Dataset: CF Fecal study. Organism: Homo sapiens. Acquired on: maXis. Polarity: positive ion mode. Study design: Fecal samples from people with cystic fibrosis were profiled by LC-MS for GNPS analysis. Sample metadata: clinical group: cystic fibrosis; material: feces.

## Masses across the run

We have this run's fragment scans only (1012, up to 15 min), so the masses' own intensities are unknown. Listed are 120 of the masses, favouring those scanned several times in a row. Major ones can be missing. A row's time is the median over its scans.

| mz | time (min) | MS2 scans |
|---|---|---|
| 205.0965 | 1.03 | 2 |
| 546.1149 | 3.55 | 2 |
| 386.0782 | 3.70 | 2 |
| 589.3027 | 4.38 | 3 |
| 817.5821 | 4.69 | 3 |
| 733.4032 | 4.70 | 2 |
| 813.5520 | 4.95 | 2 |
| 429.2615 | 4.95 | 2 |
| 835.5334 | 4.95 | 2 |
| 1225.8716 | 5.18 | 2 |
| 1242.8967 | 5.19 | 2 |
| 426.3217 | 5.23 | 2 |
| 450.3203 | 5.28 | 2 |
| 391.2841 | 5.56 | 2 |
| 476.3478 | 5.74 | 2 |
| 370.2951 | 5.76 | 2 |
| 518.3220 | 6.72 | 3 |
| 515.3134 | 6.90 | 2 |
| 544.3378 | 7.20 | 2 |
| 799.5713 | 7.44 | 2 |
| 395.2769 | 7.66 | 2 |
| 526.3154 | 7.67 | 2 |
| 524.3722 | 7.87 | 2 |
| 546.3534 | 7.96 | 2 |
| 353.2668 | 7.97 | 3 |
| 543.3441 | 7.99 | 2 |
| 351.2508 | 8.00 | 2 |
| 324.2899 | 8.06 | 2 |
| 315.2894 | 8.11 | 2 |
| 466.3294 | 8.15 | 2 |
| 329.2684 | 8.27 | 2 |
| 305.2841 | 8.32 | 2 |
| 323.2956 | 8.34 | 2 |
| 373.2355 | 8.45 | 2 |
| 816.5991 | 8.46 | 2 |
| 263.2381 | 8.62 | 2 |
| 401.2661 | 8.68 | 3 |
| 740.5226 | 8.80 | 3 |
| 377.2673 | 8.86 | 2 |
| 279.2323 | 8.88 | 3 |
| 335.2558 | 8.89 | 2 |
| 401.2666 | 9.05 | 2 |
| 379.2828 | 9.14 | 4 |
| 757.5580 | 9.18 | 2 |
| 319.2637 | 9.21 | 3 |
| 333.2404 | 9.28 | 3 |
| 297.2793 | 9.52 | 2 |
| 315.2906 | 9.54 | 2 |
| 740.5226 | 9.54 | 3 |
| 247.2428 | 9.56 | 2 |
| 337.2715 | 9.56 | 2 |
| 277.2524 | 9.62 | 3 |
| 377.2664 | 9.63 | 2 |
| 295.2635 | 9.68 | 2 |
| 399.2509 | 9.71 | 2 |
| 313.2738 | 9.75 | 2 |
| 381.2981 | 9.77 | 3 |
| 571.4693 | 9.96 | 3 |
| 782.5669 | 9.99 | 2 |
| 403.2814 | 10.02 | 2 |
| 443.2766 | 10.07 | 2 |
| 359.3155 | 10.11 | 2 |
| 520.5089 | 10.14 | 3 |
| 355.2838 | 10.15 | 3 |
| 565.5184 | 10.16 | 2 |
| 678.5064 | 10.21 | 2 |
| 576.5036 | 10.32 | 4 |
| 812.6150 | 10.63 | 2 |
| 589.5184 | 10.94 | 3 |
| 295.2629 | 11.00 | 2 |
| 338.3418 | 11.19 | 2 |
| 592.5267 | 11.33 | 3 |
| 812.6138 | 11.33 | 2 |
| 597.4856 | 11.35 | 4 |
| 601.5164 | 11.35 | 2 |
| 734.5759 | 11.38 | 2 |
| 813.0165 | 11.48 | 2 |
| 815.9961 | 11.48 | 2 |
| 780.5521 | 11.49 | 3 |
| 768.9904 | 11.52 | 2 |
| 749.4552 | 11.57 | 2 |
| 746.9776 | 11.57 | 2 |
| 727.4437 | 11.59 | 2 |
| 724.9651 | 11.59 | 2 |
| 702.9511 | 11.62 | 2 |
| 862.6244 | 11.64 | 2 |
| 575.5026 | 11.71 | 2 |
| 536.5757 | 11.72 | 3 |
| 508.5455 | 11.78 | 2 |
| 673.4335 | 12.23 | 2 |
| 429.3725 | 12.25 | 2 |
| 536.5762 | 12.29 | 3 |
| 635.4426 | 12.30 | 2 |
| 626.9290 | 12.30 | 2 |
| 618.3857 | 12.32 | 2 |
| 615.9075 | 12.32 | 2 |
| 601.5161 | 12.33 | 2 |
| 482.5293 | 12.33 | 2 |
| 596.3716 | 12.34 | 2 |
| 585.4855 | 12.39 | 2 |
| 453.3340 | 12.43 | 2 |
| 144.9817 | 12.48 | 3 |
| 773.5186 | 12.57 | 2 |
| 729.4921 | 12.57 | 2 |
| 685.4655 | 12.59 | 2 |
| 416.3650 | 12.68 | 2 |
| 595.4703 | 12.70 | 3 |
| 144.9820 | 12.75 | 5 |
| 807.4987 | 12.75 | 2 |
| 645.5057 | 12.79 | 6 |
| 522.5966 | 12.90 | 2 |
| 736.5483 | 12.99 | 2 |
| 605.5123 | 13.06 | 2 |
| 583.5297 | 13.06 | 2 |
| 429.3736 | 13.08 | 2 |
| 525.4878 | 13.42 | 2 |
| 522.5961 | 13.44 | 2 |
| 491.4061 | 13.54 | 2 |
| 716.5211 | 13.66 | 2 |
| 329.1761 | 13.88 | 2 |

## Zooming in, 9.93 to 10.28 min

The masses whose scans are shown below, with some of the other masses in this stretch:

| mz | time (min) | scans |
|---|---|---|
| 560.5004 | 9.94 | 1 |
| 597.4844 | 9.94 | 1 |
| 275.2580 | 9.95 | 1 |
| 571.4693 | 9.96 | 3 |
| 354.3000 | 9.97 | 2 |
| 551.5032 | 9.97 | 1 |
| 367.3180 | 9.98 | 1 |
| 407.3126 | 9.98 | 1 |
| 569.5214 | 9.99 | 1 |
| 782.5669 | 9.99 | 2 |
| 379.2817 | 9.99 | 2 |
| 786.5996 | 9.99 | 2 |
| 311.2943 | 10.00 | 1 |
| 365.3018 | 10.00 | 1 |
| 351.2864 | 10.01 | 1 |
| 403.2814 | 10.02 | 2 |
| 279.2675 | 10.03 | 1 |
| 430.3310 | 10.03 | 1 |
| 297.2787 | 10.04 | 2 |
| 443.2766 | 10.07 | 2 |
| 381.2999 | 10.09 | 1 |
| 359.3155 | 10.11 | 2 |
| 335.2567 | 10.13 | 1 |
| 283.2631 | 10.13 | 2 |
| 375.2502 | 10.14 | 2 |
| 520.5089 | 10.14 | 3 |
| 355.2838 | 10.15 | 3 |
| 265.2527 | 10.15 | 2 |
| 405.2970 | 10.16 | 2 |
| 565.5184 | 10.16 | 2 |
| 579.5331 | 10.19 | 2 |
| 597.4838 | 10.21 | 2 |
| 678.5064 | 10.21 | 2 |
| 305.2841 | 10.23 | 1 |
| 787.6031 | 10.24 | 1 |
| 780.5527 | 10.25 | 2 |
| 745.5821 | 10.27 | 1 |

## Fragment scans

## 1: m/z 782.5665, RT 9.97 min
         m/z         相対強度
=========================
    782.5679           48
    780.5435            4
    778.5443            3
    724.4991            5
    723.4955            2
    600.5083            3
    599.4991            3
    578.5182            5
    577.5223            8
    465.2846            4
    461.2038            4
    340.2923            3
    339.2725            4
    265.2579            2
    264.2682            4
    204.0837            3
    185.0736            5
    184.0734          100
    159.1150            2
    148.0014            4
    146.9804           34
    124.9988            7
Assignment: Composition C42H82NNaO8P+; not identified further. Class: Glycerophospholipids.

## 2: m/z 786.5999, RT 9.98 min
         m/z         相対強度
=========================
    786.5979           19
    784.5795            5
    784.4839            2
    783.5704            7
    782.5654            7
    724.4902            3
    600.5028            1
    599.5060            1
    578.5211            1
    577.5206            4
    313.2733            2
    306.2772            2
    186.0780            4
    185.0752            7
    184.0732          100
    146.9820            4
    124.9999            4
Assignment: Composition C44H85NO8P+; not identified further. Class: Glycerophospholipids.
Annotated peaks: m/z 786.5979 C44H85NO8P+ precursor; m/z 184.0732 C5H15NO4P+

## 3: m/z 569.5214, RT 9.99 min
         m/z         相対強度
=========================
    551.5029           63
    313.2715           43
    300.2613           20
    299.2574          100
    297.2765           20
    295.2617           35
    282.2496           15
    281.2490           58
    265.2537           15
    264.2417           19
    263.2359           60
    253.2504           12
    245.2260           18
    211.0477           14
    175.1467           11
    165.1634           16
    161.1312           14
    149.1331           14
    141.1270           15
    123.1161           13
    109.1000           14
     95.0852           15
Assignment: Small ions: 165.1634 C12H21+, 123.1161 C9H15+, 95.0852 C7H11+.

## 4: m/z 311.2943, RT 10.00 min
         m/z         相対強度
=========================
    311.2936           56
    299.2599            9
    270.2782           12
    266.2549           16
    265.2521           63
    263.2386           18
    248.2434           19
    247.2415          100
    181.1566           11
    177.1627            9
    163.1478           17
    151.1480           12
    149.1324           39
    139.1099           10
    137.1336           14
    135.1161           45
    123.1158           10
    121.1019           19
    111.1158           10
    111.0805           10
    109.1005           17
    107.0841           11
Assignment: A weak lead: FA 18:1 ethyl ester, C20H38O2, [M+H]+.
Annotated peaks: m/z 311.2936 C20H39O2+ precursor; m/z 265.2521 C18H33O+; m/z 247.2415 C18H31+; m/z 163.1478 C12H19+; m/z 151.1480 C11H19+; m/z 149.1324 C11H17+; m/z 135.1161 C10H15+; m/z 123.1158 C9H15+; m/z 121.1019 C9H13+; m/z 111.1158 C8H15+; m/z 111.0805 C7H11O+; m/z 109.1005 C8H13+

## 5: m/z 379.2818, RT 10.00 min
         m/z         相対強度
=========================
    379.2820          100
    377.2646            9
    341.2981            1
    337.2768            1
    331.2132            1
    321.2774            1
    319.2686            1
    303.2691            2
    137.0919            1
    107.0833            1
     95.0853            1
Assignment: C21H40NaO4+; most likely C21H40O4 as [M+Na]+. No structure assigned.

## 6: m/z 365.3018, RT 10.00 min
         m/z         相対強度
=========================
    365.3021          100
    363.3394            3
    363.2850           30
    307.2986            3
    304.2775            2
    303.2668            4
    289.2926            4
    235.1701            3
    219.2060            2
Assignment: Ion formula probably C21H42NaO3+. This scan alone may not settle the call.

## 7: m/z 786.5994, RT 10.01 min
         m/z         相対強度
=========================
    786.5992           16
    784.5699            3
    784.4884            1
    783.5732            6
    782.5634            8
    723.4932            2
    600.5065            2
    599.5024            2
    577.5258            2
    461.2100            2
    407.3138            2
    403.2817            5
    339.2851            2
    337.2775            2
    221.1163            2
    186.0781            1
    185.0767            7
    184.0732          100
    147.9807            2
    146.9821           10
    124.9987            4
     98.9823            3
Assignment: Composition C44H85NO8P+; not identified further. Class: Glycerophospholipids.
Annotated peaks: m/z 786.5992 C44H85NO8P+ precursor; m/z 403.2817 C25H39O4+; m/z 184.0732 C5H15NO4P+

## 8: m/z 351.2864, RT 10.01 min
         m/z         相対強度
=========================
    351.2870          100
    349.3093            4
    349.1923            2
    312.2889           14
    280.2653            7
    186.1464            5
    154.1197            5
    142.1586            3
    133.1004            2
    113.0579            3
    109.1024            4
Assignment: Composition C20H40NaO3+; not identified further. Another ion of the same compound would help confirm this.

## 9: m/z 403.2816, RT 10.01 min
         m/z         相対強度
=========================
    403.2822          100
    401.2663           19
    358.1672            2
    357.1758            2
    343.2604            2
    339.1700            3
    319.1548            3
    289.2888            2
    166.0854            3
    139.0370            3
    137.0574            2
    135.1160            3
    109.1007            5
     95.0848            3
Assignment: Neutral losses: C2H4O2 to 343.2604. Small ions: 135.1160 C10H15+, 109.1007 C8H13+, 95.0848 C7H11+. Candidate ion formulas, none certain: C23H40NaO4+, score 0.10.

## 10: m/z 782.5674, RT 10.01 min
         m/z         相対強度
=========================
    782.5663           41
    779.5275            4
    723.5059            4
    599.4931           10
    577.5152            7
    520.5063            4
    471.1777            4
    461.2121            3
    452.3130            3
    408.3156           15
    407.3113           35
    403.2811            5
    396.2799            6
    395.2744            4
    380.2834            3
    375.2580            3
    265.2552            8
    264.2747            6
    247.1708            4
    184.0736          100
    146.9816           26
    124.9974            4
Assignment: Composition C42H82NNaO8P+; not identified further. Class: Glycerophospholipids. Another ion of the same compound would help confirm this.
Annotated peaks: m/z 782.5663 C42H82NNaO8P+ precursor; m/z 407.3113 C23H44NaO4+; m/z 146.9816 C2H5NaO4P+

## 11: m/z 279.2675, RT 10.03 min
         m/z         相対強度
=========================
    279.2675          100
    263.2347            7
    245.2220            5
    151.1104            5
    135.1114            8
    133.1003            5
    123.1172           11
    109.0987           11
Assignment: Ion formula probably C19H35O+. Another ion of the same compound would help confirm this.

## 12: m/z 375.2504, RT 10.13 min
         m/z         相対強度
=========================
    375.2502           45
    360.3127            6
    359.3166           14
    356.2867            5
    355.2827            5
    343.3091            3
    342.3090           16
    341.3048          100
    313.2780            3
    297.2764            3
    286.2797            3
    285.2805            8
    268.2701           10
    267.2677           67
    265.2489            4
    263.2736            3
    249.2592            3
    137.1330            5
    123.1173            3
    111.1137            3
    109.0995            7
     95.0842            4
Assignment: Composition C21H36NaO4+; not identified further. Another ion of the same compound would help confirm this. Much of the strong signal is not assigned to this ion.

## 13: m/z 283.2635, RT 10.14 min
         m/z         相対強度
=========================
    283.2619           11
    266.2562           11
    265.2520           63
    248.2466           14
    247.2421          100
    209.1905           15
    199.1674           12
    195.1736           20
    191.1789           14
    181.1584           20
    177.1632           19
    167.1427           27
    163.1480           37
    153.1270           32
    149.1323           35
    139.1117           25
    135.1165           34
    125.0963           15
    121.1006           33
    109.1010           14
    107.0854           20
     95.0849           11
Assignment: Composition C18H35O2+; not identified further.
Annotated peaks: m/z 283.2619 C18H35O2+ precursor; m/z 265.2520 C18H33O+; m/z 247.2421 C18H31+; m/z 209.1905 C14H25O+; m/z 195.1736 C13H23O+; m/z 181.1584 C12H21O+; m/z 167.1427 C11H19O+; m/z 153.1270 C10H17O+; m/z 149.1323 C11H17+; m/z 139.1117 C9H15O+; m/z 135.1165 C10H15+; m/z 125.0963 C8H13O+; m/z 121.1006 C9H13+; m/z 109.1010 C8H13+; m/z 107.0854 C8H11+; m/z 95.0849 C7H11+

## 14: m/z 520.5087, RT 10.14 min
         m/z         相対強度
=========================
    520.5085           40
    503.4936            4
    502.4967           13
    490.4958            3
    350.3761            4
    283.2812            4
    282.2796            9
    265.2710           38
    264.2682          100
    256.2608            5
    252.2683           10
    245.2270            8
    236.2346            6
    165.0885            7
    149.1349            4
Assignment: Level 3: Cer 18:1;O2/16:0 | C34H67NO3 | [M+H-H2O]+.
Annotated peaks: m/z 520.5085 C34H66NO2+ precursor; m/z 502.4967 C34H64NO+; m/z 350.3761 C24H48N+; m/z 282.2796 C18H36NO+; m/z 264.2682 C18H34N+; m/z 252.2683 C17H34N+; m/z 245.2270 C18H29+

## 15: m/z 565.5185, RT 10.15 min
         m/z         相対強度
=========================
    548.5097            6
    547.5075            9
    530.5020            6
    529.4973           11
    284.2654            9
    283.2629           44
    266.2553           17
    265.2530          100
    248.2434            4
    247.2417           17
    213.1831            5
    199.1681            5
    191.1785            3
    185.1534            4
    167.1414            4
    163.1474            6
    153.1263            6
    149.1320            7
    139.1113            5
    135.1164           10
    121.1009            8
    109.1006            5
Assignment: Composition C36H69O4+; not identified further. Class: Fatty Acyls.
Annotated peaks: m/z 547.5075 C36H67O3+; m/z 529.4973 C36H65O2+; m/z 283.2629 C18H35O2+; m/z 265.2530 C18H33O+; m/z 247.2417 C18H31+; m/z 213.1831 C13H25O2+; m/z 199.1681 C12H23O2+; m/z 163.1474 C12H19+; m/z 153.1263 C10H17O+; m/z 149.1320 C11H17+; m/z 139.1113 C9H15O+; m/z 135.1164 C10H15+; m/z 121.1009 C9H13+; m/z 109.1006 C8H13+

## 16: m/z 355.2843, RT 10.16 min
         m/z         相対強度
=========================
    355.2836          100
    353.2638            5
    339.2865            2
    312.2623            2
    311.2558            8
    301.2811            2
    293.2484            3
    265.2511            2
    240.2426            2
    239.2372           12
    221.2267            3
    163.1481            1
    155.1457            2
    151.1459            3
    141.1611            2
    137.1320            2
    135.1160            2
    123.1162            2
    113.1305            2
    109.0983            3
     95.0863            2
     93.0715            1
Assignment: C21H39O4+; most likely C21H38O4 as [M+H]+. No structure assigned.
Annotated peaks: m/z 355.2836 C21H39O4+ precursor; m/z 311.2558 C19H35O3+; m/z 293.2484 C19H33O2+; m/z 265.2511 C18H33O+; m/z 239.2372 C16H31O+; m/z 221.2267 C16H29+; m/z 163.1481 C12H19+; m/z 137.1320 C10H17+; m/z 135.1160 C10H15+; m/z 123.1162 C9H15+

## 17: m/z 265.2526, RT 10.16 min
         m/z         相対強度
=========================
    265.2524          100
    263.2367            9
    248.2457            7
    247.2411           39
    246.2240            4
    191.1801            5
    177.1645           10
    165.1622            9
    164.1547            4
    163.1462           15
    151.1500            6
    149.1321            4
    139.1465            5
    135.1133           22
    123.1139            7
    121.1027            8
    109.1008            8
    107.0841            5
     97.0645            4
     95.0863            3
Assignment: Composition C18H33O+; not identified further. This scan alone may not settle the call.

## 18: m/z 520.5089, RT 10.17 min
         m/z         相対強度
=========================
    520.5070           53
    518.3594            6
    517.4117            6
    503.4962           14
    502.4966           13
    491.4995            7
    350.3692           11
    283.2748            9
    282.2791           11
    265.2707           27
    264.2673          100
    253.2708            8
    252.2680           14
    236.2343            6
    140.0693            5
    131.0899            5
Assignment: [M+H-H2O]+ of Cer 18:1;O2/16:0, C34H67NO3 (rule-based lipid annotation).
Annotated peaks: m/z 520.5070 C34H66NO2+ precursor; m/z 502.4966 C34H64NO+; m/z 282.2791 C18H36NO+; m/z 264.2673 C18H34N+; m/z 252.2680 C17H34N+; m/z 140.0693 C7H10NO2+

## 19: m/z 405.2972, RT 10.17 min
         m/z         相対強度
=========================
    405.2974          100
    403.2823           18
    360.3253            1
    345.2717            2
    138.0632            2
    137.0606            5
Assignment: Ion formula probably C23H42NaO4+. Another ion of the same compound would help confirm this.

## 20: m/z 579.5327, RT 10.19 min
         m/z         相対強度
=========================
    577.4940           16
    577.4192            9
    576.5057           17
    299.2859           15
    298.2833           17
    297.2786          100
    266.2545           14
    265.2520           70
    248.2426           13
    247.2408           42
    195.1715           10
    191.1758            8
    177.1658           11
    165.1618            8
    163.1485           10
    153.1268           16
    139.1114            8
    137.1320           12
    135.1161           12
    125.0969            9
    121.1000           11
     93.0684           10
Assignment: Ion formula probably C37H71O4+.
Annotated peaks: m/z 297.2786 C19H37O2+; m/z 265.2520 C18H33O+; m/z 247.2408 C18H31+; m/z 163.1485 C12H19+; m/z 153.1268 C10H17O+; m/z 139.1114 C9H15O+; m/z 137.1320 C10H17+; m/z 135.1161 C10H15+; m/z 121.1000 C9H13+

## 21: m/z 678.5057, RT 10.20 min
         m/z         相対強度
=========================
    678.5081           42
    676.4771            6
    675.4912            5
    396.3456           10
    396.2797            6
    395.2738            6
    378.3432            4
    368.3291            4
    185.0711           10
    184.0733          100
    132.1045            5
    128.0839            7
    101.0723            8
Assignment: [M+H]+ of PC 28:0, C36H72NO8P (rule-based lipid annotation). Only the total of carbons and double bonds is known.
Annotated peaks: m/z 678.5081 C36H73NO8P+ precursor; m/z 396.3456 C24H46NO3+; m/z 368.3291 C26H42N+; m/z 184.0733 C5H15NO4P+

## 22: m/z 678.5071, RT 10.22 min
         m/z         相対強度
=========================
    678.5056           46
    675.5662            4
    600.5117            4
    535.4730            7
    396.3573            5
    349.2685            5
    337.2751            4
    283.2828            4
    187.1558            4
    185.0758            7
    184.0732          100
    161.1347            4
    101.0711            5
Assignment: [M+H]+ of PC 28:0, C36H72NO8P (rule-based lipid annotation). Only the total of carbons and double bonds is known.
Annotated peaks: m/z 678.5056 C36H73NO8P+ precursor; m/z 535.4730 C34H63O4+; m/z 184.0732 C5H15NO4P+

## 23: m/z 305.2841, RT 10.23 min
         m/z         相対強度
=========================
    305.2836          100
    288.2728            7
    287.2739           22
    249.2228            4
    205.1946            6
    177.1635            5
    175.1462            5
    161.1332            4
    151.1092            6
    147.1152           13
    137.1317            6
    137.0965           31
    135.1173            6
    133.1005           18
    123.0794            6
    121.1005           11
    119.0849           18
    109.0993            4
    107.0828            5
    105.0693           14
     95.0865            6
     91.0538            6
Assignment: Composition C21H37O+; not identified further.
Annotated peaks: m/z 305.2836 C21H37O+ precursor; m/z 287.2739 C21H35+; m/z 205.1946 C15H25+; m/z 177.1635 C13H21+; m/z 137.1317 C10H17+; m/z 137.0965 C9H13O+; m/z 135.1173 C10H15+; m/z 133.1005 C10H13+; m/z 123.0794 C8H11O+; m/z 121.1005 C9H13+; m/z 119.0849 C9H11+; m/z 105.0693 C8H9+; m/z 91.0538 C7H7+

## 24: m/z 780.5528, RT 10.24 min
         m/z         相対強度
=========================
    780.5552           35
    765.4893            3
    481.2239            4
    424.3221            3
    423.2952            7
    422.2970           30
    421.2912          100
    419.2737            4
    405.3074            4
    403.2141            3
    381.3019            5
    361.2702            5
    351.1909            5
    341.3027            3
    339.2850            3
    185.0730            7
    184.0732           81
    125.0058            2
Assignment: phosphatidylcholine; PC 36:5; C44H78NO8P; [M+H]+. Only the total of carbons and double bonds is known.
Annotated peaks: m/z 780.5552 C44H79NO8P+ precursor; m/z 351.1909 C16H32O6P+; m/z 184.0732 C5H15NO4P+

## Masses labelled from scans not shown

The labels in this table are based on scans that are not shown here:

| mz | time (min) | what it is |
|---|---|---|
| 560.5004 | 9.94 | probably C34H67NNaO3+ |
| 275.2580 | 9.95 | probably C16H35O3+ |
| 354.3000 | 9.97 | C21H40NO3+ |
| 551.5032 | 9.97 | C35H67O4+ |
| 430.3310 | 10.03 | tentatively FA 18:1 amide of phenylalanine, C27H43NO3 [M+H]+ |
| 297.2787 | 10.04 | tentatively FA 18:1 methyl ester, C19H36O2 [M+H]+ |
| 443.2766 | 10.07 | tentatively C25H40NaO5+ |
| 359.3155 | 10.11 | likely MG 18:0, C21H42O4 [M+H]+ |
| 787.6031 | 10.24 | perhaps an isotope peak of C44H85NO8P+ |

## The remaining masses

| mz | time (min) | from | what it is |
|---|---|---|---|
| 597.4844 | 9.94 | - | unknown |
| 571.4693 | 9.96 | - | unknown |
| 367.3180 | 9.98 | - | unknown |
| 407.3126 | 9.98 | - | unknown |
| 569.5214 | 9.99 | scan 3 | unknown |
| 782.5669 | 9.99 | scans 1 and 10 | C42H82NNaO8P+ |
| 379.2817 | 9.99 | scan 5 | probably C21H40O4 [M+Na]+ |
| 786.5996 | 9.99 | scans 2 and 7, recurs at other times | C44H85NO8P+ (perhaps background, or a peak's tail) |
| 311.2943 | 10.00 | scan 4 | tentatively FA 18:1 ethyl ester, C20H38O2 [M+H]+ |
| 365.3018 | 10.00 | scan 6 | tentatively C21H42NaO3+ |
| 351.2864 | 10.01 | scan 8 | probably C20H40NaO3+ |
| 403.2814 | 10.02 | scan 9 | unknown |
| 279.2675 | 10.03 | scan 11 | tentatively C19H35O+ |
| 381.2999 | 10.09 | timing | probably [M+Na]+ of the molecule that gives 359.3155 (likely MG 18:0) |
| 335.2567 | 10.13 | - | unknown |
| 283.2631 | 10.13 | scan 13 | C18H35O2+ |
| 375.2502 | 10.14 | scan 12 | probably C21H36NaO4+ (the spectrum may be mixed) |
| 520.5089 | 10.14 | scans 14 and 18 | Cer 18:1;O2/16:0, C34H67NO3 [M+H-H2O]+ |
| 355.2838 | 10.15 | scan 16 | probably C21H38O4 [M+H]+ |
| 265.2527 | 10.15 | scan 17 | probably C18H33O+ |
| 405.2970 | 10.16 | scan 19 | tentatively C23H42NaO4+ |
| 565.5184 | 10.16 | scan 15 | C36H69O4+ |
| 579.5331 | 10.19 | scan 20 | tentatively C37H71O4+ |
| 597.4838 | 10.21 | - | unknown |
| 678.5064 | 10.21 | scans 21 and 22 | PC 28:0, C36H72NO8P [M+H]+ |
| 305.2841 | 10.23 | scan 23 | C21H37O+ |
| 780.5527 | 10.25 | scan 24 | PC 36:5, C44H78NO8P [M+H]+ |
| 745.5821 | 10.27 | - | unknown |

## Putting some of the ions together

- At 10.11 min, 2 masses probably come from one molecule, likely MG 18:0 (C21H42O4): 359.3155 [M+H]+ and 381.2999 [M+Na]+.